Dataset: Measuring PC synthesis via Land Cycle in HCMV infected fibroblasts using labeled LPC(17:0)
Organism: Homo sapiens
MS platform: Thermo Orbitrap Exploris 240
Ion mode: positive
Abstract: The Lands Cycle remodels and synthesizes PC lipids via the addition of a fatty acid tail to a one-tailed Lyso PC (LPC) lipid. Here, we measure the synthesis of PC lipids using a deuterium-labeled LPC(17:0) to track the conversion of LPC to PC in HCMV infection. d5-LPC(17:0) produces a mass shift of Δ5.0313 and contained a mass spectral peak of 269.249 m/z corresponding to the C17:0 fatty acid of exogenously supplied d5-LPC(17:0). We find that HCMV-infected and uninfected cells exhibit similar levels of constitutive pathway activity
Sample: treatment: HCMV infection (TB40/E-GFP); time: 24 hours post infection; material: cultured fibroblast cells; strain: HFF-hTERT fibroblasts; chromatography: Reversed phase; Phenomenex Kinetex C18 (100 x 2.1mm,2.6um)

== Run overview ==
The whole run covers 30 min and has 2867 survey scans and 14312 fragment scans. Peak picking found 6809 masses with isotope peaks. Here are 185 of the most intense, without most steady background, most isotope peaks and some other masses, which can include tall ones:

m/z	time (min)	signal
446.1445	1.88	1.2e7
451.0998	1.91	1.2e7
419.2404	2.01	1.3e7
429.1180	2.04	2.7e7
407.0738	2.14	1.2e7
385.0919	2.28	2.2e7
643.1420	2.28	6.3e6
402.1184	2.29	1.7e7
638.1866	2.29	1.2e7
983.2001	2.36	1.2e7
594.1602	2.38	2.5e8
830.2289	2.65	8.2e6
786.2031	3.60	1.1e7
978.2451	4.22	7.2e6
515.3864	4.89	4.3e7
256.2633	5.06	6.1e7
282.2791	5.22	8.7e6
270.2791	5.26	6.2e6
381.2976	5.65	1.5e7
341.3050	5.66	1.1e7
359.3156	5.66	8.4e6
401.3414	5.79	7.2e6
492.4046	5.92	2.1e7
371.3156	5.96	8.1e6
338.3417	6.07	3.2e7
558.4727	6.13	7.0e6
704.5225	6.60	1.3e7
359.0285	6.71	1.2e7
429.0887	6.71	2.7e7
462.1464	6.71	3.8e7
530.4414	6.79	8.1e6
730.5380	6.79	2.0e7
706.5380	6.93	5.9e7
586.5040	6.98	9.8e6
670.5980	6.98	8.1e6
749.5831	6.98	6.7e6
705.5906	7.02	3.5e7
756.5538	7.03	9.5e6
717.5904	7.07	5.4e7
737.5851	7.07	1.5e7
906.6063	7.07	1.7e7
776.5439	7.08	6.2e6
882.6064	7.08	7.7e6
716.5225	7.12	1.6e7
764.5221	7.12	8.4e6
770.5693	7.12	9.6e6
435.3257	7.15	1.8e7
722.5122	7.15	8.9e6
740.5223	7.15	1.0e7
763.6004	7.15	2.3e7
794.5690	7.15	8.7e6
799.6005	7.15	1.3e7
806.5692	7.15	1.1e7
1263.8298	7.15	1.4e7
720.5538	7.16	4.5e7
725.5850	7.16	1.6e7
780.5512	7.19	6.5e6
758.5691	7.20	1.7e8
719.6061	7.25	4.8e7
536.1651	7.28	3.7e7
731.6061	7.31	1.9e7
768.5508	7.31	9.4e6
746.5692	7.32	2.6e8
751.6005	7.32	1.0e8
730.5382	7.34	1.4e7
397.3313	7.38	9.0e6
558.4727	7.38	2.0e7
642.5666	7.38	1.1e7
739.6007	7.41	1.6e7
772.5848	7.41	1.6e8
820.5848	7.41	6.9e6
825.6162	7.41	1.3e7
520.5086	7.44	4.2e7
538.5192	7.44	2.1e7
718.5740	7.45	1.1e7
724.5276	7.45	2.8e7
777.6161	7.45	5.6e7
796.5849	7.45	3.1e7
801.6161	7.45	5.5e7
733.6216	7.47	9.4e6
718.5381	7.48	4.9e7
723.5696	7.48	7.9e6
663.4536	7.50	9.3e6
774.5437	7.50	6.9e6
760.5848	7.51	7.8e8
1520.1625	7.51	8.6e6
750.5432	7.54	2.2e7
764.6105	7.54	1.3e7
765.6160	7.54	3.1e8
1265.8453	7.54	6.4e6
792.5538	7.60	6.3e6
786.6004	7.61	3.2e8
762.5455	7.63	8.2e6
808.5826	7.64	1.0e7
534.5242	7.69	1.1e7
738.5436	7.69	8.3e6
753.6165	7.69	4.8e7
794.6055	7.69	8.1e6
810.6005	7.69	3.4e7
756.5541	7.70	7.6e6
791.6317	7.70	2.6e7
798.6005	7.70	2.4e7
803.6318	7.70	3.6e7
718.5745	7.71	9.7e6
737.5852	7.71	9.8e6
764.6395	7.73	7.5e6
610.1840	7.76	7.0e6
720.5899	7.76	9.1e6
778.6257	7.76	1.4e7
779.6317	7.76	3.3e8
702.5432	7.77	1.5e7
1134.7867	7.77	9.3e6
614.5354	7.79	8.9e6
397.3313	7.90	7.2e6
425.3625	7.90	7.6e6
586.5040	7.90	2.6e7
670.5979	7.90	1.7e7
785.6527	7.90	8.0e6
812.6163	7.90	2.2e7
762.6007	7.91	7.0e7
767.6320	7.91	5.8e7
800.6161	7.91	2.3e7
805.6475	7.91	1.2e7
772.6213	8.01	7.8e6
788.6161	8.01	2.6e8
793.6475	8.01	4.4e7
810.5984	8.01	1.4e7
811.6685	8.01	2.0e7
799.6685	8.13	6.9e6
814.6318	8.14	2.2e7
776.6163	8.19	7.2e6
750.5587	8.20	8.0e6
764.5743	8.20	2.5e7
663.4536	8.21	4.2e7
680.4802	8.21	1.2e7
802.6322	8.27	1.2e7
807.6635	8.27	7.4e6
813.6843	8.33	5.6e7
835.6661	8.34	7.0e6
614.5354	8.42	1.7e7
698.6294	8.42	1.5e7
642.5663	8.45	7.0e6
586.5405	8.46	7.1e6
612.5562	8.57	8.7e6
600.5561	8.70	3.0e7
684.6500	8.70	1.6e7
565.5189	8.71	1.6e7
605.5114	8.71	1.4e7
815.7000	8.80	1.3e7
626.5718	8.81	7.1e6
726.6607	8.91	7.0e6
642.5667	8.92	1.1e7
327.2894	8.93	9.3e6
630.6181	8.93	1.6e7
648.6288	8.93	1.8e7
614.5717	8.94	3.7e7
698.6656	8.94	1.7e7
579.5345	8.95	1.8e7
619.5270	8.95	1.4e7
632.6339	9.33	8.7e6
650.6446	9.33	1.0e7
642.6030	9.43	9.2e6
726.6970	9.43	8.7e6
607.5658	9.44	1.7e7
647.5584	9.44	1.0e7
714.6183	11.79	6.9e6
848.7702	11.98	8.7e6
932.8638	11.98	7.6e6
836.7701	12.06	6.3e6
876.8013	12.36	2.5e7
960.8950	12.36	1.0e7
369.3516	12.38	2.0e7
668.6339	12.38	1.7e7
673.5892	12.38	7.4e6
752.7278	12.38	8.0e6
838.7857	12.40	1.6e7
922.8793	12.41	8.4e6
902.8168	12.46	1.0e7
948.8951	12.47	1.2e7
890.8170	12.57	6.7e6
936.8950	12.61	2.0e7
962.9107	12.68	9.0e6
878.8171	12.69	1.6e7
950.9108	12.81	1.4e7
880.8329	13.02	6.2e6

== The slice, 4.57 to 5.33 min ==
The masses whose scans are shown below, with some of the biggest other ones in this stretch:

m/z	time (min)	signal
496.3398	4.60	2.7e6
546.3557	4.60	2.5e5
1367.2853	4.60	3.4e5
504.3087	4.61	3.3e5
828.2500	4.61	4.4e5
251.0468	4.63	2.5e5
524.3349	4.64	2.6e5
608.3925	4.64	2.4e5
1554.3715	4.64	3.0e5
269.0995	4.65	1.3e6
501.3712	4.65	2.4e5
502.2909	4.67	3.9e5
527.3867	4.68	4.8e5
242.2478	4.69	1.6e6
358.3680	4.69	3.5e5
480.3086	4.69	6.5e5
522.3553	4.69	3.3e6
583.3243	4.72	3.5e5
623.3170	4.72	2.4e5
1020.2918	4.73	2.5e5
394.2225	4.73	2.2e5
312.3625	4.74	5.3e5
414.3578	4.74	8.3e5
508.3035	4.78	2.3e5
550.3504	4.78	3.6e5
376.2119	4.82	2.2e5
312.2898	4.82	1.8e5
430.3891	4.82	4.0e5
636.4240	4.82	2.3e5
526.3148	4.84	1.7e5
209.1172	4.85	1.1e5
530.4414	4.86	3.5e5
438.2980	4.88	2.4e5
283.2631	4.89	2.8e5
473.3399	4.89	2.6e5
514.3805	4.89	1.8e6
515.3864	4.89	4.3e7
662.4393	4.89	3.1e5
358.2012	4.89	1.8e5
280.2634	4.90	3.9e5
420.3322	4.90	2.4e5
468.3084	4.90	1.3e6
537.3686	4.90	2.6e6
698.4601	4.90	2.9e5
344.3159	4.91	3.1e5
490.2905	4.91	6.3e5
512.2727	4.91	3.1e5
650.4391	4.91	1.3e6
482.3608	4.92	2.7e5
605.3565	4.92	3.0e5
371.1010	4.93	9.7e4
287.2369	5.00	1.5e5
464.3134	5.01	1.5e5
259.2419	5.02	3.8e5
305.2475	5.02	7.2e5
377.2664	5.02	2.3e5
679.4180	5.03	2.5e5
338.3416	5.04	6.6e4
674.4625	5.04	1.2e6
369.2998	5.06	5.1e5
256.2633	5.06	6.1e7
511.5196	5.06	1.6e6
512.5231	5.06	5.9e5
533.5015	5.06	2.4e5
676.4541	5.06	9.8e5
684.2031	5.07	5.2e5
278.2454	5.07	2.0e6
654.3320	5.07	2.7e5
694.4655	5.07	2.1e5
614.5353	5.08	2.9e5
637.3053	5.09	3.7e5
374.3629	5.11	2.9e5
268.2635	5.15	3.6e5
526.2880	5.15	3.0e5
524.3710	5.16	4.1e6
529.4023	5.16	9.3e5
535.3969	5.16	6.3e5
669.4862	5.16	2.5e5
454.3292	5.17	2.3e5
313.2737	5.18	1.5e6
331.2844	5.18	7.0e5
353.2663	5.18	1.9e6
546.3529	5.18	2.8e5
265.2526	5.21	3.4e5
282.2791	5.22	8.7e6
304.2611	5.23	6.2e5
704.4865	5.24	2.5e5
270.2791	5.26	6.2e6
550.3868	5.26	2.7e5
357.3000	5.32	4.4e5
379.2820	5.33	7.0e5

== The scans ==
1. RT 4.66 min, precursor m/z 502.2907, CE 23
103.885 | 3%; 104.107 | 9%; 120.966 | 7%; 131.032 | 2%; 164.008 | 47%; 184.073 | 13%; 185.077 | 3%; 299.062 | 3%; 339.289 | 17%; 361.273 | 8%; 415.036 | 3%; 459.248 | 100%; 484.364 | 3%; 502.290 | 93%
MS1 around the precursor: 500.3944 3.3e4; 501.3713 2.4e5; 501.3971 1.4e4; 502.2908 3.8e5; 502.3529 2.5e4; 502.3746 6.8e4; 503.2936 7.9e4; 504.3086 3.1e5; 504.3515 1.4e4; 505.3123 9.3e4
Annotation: Ion formula C23H46NNaO7P+; adduct and structure open. (p = 1.00).
Peak assignments: 104.107 C5H14NO+; 164.008 C2H8NNaO4P+; 339.289 C21H39O3+; 459.248 C21H41NaO7P+ (loss of C2H5N); 502.290 C23H46NNaO7P+ precursor

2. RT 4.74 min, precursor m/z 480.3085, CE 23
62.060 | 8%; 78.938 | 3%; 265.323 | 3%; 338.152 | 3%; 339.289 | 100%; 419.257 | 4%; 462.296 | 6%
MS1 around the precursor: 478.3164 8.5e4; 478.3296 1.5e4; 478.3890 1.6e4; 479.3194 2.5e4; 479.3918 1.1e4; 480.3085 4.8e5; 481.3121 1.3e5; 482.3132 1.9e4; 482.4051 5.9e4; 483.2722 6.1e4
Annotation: Level 3: LPE 18:1 | C23H46NO7P | [M+H]+.
Peak assignments: 62.060 C2H8NO+; 339.289 C21H39O3+

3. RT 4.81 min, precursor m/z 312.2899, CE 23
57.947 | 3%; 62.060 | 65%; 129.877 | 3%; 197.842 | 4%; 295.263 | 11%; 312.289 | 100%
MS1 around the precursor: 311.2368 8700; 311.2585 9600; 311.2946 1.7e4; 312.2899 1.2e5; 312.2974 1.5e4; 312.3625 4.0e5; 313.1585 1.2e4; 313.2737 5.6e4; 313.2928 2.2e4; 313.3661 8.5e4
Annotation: Ion C19H38NO2+, likely [M+H]+ of C19H37NO2; structure open. (p = 0.72) Class: Organonitrogen compounds. The spectrum may be mixed.
Peak assignments: 62.060 C2H8NO+; 295.263 C19H35O2+ (loss of NH3); 312.289 C19H38NO2+ precursor

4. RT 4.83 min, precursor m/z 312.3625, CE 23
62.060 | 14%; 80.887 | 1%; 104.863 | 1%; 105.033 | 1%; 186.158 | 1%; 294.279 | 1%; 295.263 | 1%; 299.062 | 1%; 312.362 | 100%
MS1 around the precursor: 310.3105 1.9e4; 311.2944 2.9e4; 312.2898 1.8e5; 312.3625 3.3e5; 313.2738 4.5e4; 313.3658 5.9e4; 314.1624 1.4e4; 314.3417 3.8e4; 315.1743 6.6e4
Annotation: No annotation.

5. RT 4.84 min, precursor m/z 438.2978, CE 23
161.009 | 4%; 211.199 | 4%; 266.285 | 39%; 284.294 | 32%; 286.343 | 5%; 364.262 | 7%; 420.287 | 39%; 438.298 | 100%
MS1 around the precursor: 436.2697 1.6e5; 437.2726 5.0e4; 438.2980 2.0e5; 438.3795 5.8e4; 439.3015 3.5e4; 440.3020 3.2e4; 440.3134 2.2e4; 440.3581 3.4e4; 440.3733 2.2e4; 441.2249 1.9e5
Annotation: [M+H]+ of LPE O-16:1, C21H44NO6P. (p = 0.92).
Peak assignments: 266.285 C18H36N+; 284.294 C18H38NO+; 364.262 C18H39NO4P+ (loss of C3H6O2); 420.287 C21H43NO5P+ (loss of H2O); 438.298 C21H45NO6P+ precursor

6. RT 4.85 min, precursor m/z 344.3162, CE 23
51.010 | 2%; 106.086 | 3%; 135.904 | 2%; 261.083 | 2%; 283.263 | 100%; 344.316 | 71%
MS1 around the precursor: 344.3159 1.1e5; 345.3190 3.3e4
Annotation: Ion formula C20H42NO3+; adduct and structure open. (p = 0.94).
Peak assignments: 283.263 C18H35O2+ (loss of C2H7NO); 344.316 C20H42NO3+ precursor

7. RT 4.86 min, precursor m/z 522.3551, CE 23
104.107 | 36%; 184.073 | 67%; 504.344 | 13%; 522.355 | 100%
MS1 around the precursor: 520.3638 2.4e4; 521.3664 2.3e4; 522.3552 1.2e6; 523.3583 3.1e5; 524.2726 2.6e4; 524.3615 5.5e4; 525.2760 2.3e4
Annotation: Fragments are those of a lysophosphatidylcholine. Mass fits LPC 18:1, C26H52NO7P, as [M+H]+.
Peak assignments: 104.107 C5H14NO+; 184.073 C5H15NO4P+; 504.344 C26H51NO6P+ (loss of H2O); 522.355 C26H53NO7P+ precursor

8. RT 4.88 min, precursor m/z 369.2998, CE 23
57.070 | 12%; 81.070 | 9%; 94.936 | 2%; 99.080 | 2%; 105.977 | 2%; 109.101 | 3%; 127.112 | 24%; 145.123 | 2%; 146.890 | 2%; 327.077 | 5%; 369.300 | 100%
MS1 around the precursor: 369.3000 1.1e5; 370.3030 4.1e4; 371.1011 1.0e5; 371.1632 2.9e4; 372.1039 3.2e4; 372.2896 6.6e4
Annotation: Tentative composition C22H41O4+.
Peak assignments: 57.070 C4H9+; 81.070 C6H9+; 99.080 C6H11O+; 109.101 C8H13+; 127.112 C8H15O+; 145.123 C8H17O2+; 369.300 C22H41O4+ precursor

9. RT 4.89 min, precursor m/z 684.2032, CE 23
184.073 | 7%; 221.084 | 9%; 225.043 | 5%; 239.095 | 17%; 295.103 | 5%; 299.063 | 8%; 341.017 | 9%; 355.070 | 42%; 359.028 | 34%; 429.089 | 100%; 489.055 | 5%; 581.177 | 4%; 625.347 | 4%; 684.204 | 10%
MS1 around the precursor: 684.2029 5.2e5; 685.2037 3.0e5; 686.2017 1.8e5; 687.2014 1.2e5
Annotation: Likely siloxane background ion. (p = 0.95)

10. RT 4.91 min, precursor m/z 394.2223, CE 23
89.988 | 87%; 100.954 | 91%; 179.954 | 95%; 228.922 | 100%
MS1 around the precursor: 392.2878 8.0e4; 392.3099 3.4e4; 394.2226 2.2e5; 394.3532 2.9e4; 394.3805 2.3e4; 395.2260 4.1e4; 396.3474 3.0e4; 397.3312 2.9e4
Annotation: Tentative composition C21H32NO6+. This ion alone may not settle the call. Some main peaks are unassigned, so the spectrum may be mixed.

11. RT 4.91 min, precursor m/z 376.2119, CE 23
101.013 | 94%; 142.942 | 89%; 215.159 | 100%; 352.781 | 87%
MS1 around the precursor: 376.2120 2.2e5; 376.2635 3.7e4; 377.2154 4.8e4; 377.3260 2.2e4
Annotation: Tentative composition C21H30NO5+. A better scan would help confirm this.

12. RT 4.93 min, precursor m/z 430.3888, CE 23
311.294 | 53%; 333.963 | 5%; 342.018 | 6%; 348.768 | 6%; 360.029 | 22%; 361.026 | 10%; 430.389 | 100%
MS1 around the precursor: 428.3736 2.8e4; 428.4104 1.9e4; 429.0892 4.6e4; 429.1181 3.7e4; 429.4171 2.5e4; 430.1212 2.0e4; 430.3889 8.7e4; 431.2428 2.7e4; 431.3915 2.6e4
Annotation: Tentative composition C25H52NO4+. (p = 0.68).
Peak assignments: 311.294 C20H39O2+; 430.389 C25H52NO4+ precursor
Candidates for C25H52NO4 [M]+, with the chance of each: bis(2-hydroxyethyl)-methyl-(2-octadecanoyloxyethyl)azanium, CCCCCCCCCCCCCCCCCC(=O)OCC[N+](C)(CCO)CCO (0.10); something else (0.90)

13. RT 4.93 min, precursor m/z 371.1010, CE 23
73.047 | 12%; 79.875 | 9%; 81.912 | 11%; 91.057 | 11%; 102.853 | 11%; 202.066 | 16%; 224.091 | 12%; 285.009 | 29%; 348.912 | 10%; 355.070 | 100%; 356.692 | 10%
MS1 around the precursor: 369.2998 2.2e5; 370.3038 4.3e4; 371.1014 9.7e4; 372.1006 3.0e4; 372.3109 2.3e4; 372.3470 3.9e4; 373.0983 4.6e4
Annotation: Likely siloxane background ion. (p = 0.95)

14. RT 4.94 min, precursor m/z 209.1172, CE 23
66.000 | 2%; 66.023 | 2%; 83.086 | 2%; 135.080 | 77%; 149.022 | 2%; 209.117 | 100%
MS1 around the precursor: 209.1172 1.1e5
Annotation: Ion C12H17O3+, likely [M+H]+ of C12H16O3; structure open. (p = 0.78).
Peak assignments: 135.080 C9H11O+ (loss of C3H6O2); 209.117 C12H17O3+ precursor

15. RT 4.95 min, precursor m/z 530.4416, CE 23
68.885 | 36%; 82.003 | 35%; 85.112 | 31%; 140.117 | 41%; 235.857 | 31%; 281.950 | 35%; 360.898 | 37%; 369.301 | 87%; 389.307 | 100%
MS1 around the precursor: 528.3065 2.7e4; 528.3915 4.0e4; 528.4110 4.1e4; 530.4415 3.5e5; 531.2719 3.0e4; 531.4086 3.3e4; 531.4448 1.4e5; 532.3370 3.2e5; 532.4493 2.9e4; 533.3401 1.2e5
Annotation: Tentative composition C30H60NO6+. A better scan would help confirm this. Some main peaks are unassigned, so the spectrum may be mixed.

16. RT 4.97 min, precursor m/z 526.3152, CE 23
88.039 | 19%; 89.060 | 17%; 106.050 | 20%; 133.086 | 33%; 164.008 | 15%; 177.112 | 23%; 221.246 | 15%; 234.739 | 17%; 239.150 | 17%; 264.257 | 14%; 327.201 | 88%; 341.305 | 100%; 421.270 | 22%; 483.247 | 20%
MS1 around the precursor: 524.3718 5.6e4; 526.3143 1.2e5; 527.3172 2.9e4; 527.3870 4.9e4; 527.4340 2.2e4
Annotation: Probably LPS 18:0, C24H48NO9P, as [M+H]+. (p = 0.85).
Peak assignments: 88.039 C3H6NO2+; 89.060 C4H9O2+; 106.050 C3H8NO3+; 133.086 C6H13O3+; 177.112 C8H17O4+; 341.305 C21H41O3+; 421.270 C21H42O6P+

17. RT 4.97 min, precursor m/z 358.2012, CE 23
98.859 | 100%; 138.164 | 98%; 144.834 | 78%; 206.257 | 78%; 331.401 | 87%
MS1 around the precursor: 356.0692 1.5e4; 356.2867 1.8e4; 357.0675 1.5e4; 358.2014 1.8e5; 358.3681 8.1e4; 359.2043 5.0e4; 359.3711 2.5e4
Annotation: Tentative composition C21H28NO4+.

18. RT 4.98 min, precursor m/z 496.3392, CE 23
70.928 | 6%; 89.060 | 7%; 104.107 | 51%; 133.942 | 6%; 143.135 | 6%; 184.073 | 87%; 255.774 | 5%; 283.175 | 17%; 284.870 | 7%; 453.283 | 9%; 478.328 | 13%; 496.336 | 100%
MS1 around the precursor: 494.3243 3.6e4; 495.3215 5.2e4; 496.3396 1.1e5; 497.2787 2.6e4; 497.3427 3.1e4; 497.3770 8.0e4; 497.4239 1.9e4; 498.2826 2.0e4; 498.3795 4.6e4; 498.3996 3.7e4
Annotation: [M+H]+ of LPC 16:0, C24H50NO7P (rule-based lipid annotation).
Peak assignments: 104.107 C5H14NO+; 184.073 C5H15NO4P+; 478.328 C24H49NO6P+ (loss of H2O); 496.336 C24H51NO7P+ precursor

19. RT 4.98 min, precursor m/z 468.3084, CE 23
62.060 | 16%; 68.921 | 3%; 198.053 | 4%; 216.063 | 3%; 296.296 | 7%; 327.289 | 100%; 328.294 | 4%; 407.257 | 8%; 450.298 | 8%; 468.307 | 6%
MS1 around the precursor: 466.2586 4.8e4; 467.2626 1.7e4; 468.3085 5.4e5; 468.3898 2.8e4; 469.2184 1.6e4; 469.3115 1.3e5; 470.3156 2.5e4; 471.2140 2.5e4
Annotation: lysophosphatidylethanolamine; LPE 17:0; C22H46NO7P; [M+H]+.
Peak assignments: 62.060 C2H8NO+; 296.296 C19H38NO+; 327.289 C20H39O3+; 407.257 C20H40O6P+ (loss of C2H7NO); 450.298 C22H45NO6P+ (loss of H2O); 468.307 C22H47NO7P+ precursor

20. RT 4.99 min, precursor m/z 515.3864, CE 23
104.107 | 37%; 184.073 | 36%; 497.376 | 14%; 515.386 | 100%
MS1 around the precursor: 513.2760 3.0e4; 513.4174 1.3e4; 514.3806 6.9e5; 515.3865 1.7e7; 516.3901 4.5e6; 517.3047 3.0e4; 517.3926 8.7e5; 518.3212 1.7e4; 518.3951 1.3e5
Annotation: Precursor loses H2O to 497.376.

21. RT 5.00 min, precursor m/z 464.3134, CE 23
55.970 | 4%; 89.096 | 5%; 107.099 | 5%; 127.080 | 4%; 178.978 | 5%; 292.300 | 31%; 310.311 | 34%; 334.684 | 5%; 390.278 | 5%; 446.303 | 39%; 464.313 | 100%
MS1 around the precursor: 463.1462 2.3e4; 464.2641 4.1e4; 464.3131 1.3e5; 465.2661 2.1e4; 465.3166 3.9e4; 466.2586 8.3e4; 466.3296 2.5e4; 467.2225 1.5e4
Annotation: [M+H]+ of LPE O-18:2, C23H46NO6P. (p = 0.93).
Peak assignments: 89.096 C5H13O+; 292.300 C20H38N+; 310.311 C20H40NO+; 390.278 C20H41NO4P+ (loss of C3H6O2); 446.303 C23H45NO5P+ (loss of H2O); 464.313 C23H47NO6P+ precursor

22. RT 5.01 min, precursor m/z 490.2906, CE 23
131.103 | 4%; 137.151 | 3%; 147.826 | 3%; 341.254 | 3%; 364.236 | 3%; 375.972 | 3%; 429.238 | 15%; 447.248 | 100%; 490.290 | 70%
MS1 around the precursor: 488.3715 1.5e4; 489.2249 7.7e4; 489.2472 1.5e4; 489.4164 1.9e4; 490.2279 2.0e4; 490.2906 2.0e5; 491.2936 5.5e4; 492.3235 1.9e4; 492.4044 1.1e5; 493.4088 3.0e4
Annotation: Elutes with scan 19, and together they fit one molecule, C22H46NO7P, as [M+H]+ there and [M+Na]+ here. A weak lead: LPE 17:0, C22H46NO7P, [M+Na]+. (p = 0.63).
Peak assignments: 429.238 C20H39NaO6P+ (loss of C2H7NO); 447.248 C20H41NaO7P+ (loss of C2H5N); 490.290 C22H46NNaO7P+ precursor

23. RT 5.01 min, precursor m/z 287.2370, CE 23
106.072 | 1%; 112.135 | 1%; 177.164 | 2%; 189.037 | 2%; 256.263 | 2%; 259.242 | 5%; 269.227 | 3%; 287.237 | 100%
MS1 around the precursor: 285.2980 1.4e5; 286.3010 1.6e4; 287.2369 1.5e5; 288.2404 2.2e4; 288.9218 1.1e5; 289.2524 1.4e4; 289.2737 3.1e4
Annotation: Ion formula C20H31O+; adduct and structure open. (p = 0.99).
Peak assignments: 177.164 C13H21+; 259.242 C19H31+ (loss of CO); 269.227 C20H29+ (loss of H2O); 287.237 C20H31O+ precursor

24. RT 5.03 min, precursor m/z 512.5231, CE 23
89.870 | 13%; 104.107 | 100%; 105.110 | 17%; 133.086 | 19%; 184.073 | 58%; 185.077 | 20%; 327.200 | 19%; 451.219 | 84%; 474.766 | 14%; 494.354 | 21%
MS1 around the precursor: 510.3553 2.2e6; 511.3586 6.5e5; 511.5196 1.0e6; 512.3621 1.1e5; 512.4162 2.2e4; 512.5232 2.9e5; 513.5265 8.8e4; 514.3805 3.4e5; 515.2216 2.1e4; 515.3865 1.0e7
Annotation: No confident match or formula.

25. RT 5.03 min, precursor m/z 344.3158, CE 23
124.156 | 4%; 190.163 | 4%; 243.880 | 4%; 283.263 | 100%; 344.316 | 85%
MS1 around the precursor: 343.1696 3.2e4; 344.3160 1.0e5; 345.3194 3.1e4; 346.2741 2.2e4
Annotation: Ion formula C20H42NO3+; adduct and structure open. (p = 0.99). Class: Fatty Acyls.
Peak assignments: 283.263 C18H35O2+ (loss of C2H7NO); 344.316 C20H42NO3+ precursor

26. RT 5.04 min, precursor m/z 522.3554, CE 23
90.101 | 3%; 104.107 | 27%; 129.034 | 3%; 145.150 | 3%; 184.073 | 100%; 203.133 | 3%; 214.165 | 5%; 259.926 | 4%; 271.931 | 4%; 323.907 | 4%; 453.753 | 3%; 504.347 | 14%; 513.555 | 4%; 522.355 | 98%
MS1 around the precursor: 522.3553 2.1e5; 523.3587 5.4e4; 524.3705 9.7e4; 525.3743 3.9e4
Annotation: Lipid: LPC 18:1 (C26H52NO7P, [M+H]+).
Peak assignments: 104.107 C5H14NO+; 184.073 C5H15NO4P+; 522.355 C26H53NO7P+ precursor

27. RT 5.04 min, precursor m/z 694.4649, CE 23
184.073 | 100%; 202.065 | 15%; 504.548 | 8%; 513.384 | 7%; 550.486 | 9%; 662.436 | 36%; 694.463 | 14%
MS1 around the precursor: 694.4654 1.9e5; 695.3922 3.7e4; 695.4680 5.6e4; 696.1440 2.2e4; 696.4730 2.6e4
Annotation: Tentative composition C35H69NO10P+. (p = 0.83).
Peak assignments: 184.073 C5H15NO4P+; 694.463 C35H69NO10P+ precursor

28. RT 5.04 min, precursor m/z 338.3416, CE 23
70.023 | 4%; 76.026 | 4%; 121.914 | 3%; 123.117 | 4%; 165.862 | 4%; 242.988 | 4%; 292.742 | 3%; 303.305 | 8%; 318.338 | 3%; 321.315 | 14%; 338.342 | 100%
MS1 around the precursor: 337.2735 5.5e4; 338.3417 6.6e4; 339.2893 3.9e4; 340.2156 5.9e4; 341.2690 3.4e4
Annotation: Tentative composition C22H44NO+. (p = 0.73).
Peak assignments: 123.117 C9H15+; 303.305 C22H39+ (loss of H2O + NH3); 321.315 C22H41O+ (loss of NH3); 338.342 C22H44NO+ precursor

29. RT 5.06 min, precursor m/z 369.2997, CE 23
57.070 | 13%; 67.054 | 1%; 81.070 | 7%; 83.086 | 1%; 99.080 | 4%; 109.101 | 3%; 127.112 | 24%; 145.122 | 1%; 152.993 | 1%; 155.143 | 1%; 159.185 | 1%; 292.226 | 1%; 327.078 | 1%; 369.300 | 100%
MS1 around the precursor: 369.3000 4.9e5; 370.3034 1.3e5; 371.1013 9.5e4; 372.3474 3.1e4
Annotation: Ion formula C22H41O4+; adduct and structure open. (p = 1.00).
Peak assignments: 57.070 C4H9+; 81.070 C6H9+; 99.080 C6H11O+; 109.101 C8H13+; 127.112 C8H15O+; 155.143 C10H19O+; 369.300 C22H41O4+ precursor

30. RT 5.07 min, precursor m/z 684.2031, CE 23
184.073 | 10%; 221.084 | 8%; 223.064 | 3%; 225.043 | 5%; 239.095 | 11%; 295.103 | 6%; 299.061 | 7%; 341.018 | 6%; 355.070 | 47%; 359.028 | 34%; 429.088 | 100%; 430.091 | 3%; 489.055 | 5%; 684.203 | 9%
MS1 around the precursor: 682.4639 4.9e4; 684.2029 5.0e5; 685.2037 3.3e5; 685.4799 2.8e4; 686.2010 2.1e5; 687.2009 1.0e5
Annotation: Likely siloxane background ion. (p = 0.95)

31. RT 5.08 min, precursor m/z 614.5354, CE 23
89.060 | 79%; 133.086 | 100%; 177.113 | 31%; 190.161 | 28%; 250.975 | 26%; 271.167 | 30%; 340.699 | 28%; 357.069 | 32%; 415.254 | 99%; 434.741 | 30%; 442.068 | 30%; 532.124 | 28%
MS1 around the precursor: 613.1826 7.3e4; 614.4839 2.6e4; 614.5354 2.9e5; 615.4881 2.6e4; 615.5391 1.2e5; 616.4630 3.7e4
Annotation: Ion formula C36H72NO6+; adduct and structure open. A better scan would help confirm this. Some main peaks are unassigned, so the spectrum may be mixed.

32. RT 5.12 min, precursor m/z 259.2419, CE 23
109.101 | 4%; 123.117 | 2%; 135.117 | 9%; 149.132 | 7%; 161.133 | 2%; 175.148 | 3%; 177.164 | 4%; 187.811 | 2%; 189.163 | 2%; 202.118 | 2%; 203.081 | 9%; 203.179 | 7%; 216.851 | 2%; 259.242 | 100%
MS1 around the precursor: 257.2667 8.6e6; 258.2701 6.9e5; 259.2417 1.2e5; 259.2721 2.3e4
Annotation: Ion formula C19H31+; adduct and structure open. (p = 1.00).
Peak assignments: 109.101 C8H13+; 123.117 C9H15+; 135.117 C10H15+; 149.132 C11H17+; 161.133 C12H17+ (loss of C7H14); 175.148 C13H19+ (loss of C6H12); 177.164 C13H21+ (loss of C6H10); 189.163 C14H21+ (loss of C5H10); 203.179 C15H23+ (loss of C4H8); 259.242 C19H31+ precursor

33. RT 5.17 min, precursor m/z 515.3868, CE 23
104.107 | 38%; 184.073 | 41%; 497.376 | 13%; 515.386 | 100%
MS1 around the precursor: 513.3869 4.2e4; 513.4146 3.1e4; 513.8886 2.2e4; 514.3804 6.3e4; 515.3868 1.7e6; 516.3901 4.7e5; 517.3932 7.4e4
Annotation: Precursor loses H2O to 497.376.

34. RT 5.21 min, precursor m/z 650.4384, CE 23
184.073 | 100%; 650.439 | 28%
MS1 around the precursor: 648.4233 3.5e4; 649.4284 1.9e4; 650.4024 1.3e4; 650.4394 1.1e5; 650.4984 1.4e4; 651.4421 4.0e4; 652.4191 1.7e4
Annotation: Probably PC 25:1;O, C33H64NO9P, as [M+H]+. (p = 0.82).
Peak assignments: 184.073 C5H15NO4P+; 650.439 C33H65NO9P+ precursor

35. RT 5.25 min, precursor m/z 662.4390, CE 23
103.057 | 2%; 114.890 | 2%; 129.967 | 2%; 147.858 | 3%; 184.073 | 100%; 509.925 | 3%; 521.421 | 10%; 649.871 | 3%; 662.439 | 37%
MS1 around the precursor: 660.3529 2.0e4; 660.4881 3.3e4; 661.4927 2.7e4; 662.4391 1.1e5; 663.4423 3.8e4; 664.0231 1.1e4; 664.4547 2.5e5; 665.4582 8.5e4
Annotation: Tentative composition C34H65NO9P+. (p = 0.82).
Peak assignments: 184.073 C5H15NO4P+; 521.421 C32H57O5+; 662.439 C34H65NO9P+ precursor

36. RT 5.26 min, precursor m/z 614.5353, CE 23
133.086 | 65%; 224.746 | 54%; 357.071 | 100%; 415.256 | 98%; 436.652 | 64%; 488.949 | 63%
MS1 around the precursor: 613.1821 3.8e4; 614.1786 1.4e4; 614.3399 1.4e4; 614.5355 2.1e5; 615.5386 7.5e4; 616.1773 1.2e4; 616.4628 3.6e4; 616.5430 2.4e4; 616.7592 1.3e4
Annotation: Ion formula C36H72NO6+; adduct and structure open. A better scan would help confirm this. Some main peaks are unassigned, so the spectrum may be mixed.

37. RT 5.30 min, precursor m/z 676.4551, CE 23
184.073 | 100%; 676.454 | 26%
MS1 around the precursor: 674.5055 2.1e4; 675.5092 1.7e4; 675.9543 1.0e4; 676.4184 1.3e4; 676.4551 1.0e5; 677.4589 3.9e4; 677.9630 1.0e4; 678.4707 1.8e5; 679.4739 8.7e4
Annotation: Tentative composition C35H67NO9P+. (p = 0.82).
Peak assignments: 184.073 C5H15NO4P+; 676.454 C35H67NO9P+ precursor

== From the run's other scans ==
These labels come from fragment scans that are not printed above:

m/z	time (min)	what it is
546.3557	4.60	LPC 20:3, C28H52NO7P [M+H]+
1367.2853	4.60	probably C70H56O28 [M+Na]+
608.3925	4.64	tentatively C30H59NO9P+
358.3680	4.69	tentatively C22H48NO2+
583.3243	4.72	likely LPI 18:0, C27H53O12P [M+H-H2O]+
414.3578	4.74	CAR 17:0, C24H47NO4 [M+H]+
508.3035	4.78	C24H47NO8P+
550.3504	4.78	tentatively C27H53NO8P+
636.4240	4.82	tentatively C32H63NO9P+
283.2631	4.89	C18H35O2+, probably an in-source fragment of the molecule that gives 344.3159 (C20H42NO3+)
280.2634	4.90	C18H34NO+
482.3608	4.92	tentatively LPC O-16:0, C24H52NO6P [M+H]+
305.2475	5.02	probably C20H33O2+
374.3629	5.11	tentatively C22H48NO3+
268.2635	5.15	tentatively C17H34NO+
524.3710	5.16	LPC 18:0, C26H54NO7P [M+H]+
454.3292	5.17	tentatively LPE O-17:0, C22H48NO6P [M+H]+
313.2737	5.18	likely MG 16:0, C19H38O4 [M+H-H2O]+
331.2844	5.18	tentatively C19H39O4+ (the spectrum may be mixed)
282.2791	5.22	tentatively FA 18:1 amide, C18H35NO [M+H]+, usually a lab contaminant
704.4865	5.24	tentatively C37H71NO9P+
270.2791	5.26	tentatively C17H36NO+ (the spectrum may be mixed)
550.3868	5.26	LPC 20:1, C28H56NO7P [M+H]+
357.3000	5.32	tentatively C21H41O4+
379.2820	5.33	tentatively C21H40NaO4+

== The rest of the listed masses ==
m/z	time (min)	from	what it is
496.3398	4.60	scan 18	LPC 16:0, C24H50NO7P [M+H]+
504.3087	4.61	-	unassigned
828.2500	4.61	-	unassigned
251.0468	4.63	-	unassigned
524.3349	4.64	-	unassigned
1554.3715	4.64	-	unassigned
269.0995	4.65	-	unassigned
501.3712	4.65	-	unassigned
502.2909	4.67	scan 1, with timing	probably [M+Na]+ of the molecule that gives 480.3086 (LPE 18:1)
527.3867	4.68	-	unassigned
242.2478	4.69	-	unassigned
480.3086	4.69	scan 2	LPE 18:1, C23H46NO7P [M+H]+
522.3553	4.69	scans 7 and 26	LPC 18:1, C26H52NO7P [M+H]+
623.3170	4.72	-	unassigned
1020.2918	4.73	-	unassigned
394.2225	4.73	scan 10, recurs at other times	tentatively C21H32NO6+ (the spectrum may be mixed) (perhaps background, or a peak's tail)
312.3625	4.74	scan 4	unassigned
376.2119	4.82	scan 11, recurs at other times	tentatively C21H30NO5+ (perhaps background, or a peak's tail)
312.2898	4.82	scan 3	probably C19H37NO2 [M+H]+ (the spectrum may be mixed)
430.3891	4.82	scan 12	tentatively C25H52NO4+
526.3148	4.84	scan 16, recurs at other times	likely LPS 18:0, C24H48NO9P [M+H]+ (perhaps background, or a peak's tail)
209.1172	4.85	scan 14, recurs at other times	probably C12H16O3 [M+H]+ (perhaps background, or a peak's tail)
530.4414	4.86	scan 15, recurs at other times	tentatively C30H60NO6+ (the spectrum may be mixed) (perhaps background, or a peak's tail)
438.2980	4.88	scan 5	LPE O-16:1, C21H44NO6P [M+H]+
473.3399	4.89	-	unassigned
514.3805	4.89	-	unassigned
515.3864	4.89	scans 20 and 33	unassigned
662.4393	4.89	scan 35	tentatively C34H65NO9P+
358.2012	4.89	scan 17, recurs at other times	tentatively C21H28NO4+ (perhaps background, or a peak's tail)
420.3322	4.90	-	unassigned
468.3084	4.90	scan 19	LPE 17:0, C22H46NO7P [M+H]+
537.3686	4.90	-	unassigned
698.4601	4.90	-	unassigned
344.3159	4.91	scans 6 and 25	C20H42NO3+
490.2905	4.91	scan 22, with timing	probably [M+Na]+ of the molecule that gives 468.3084 (LPE 17:0)
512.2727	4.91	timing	probably [M+2Na-H]+ of the molecule that gives 468.3084 (LPE 17:0)
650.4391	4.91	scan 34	likely PC 25:1;O, C33H64NO9P [M+H]+
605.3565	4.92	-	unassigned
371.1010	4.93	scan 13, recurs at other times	probably a siloxane background ion (perhaps background, or a peak's tail)
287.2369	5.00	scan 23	C20H31O+
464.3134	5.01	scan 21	LPE O-18:2, C23H46NO6P [M+H]+
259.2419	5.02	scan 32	C19H31+
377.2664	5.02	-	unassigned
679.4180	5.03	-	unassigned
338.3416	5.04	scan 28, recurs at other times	tentatively C22H44NO+ (perhaps background, or a peak's tail)
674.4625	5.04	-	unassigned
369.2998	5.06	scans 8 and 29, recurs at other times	tentatively C22H41O4+ (perhaps background, or a peak's tail)
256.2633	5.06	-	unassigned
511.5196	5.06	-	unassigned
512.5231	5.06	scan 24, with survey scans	probably an isotope peak of 511.5196
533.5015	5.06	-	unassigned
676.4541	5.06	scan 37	tentatively C35H67NO9P+
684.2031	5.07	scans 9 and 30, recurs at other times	probably a siloxane background ion (perhaps background, or a peak's tail)
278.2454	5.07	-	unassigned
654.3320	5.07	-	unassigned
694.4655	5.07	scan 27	tentatively C35H69NO10P+
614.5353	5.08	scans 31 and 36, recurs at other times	probably C36H72NO6+ (the spectrum may be mixed) (perhaps background, or a peak's tail)
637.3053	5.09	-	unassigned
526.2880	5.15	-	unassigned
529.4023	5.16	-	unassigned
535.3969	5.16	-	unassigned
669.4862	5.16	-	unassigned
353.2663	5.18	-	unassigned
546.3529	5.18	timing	probably [M+Na]+ of the molecule that gives 524.3710 (LPC 18:0)
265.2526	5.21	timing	probably [M+H-NH3]+ of the molecule that gives 282.2791 (tentatively FA 18:1 amide), usually a lab contaminant
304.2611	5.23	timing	probably [M+Na]+ of the molecule that gives 282.2791 (tentatively FA 18:1 amide), usually a lab contaminant

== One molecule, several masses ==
- At 4.69 min, 2 masses probably come from one molecule, LPE 18:1 (C23H46NO7P): 480.3086 [M+H]+ and 502.2909 [M+Na]+.
- At 4.90 min, 3 masses probably come from one molecule, LPE 17:0 (C22H46NO7P): 468.3084 [M+H]+, 490.2905 [M+Na]+ and 512.2727 [M+2Na-H]+.
- At 5.16 min, 2 masses probably come from one molecule, LPC 18:0 (C26H54NO7P): 524.3710 [M+H]+ and 546.3529 [M+Na]+.
- At 5.22 min, 3 masses probably come from one molecule, tentatively FA 18:1 amide (C18H35NO), usually a lab contaminant: 282.2791 [M+H]+, 304.2611 [M+Na]+ and 265.2526 [M+H-NH3]+.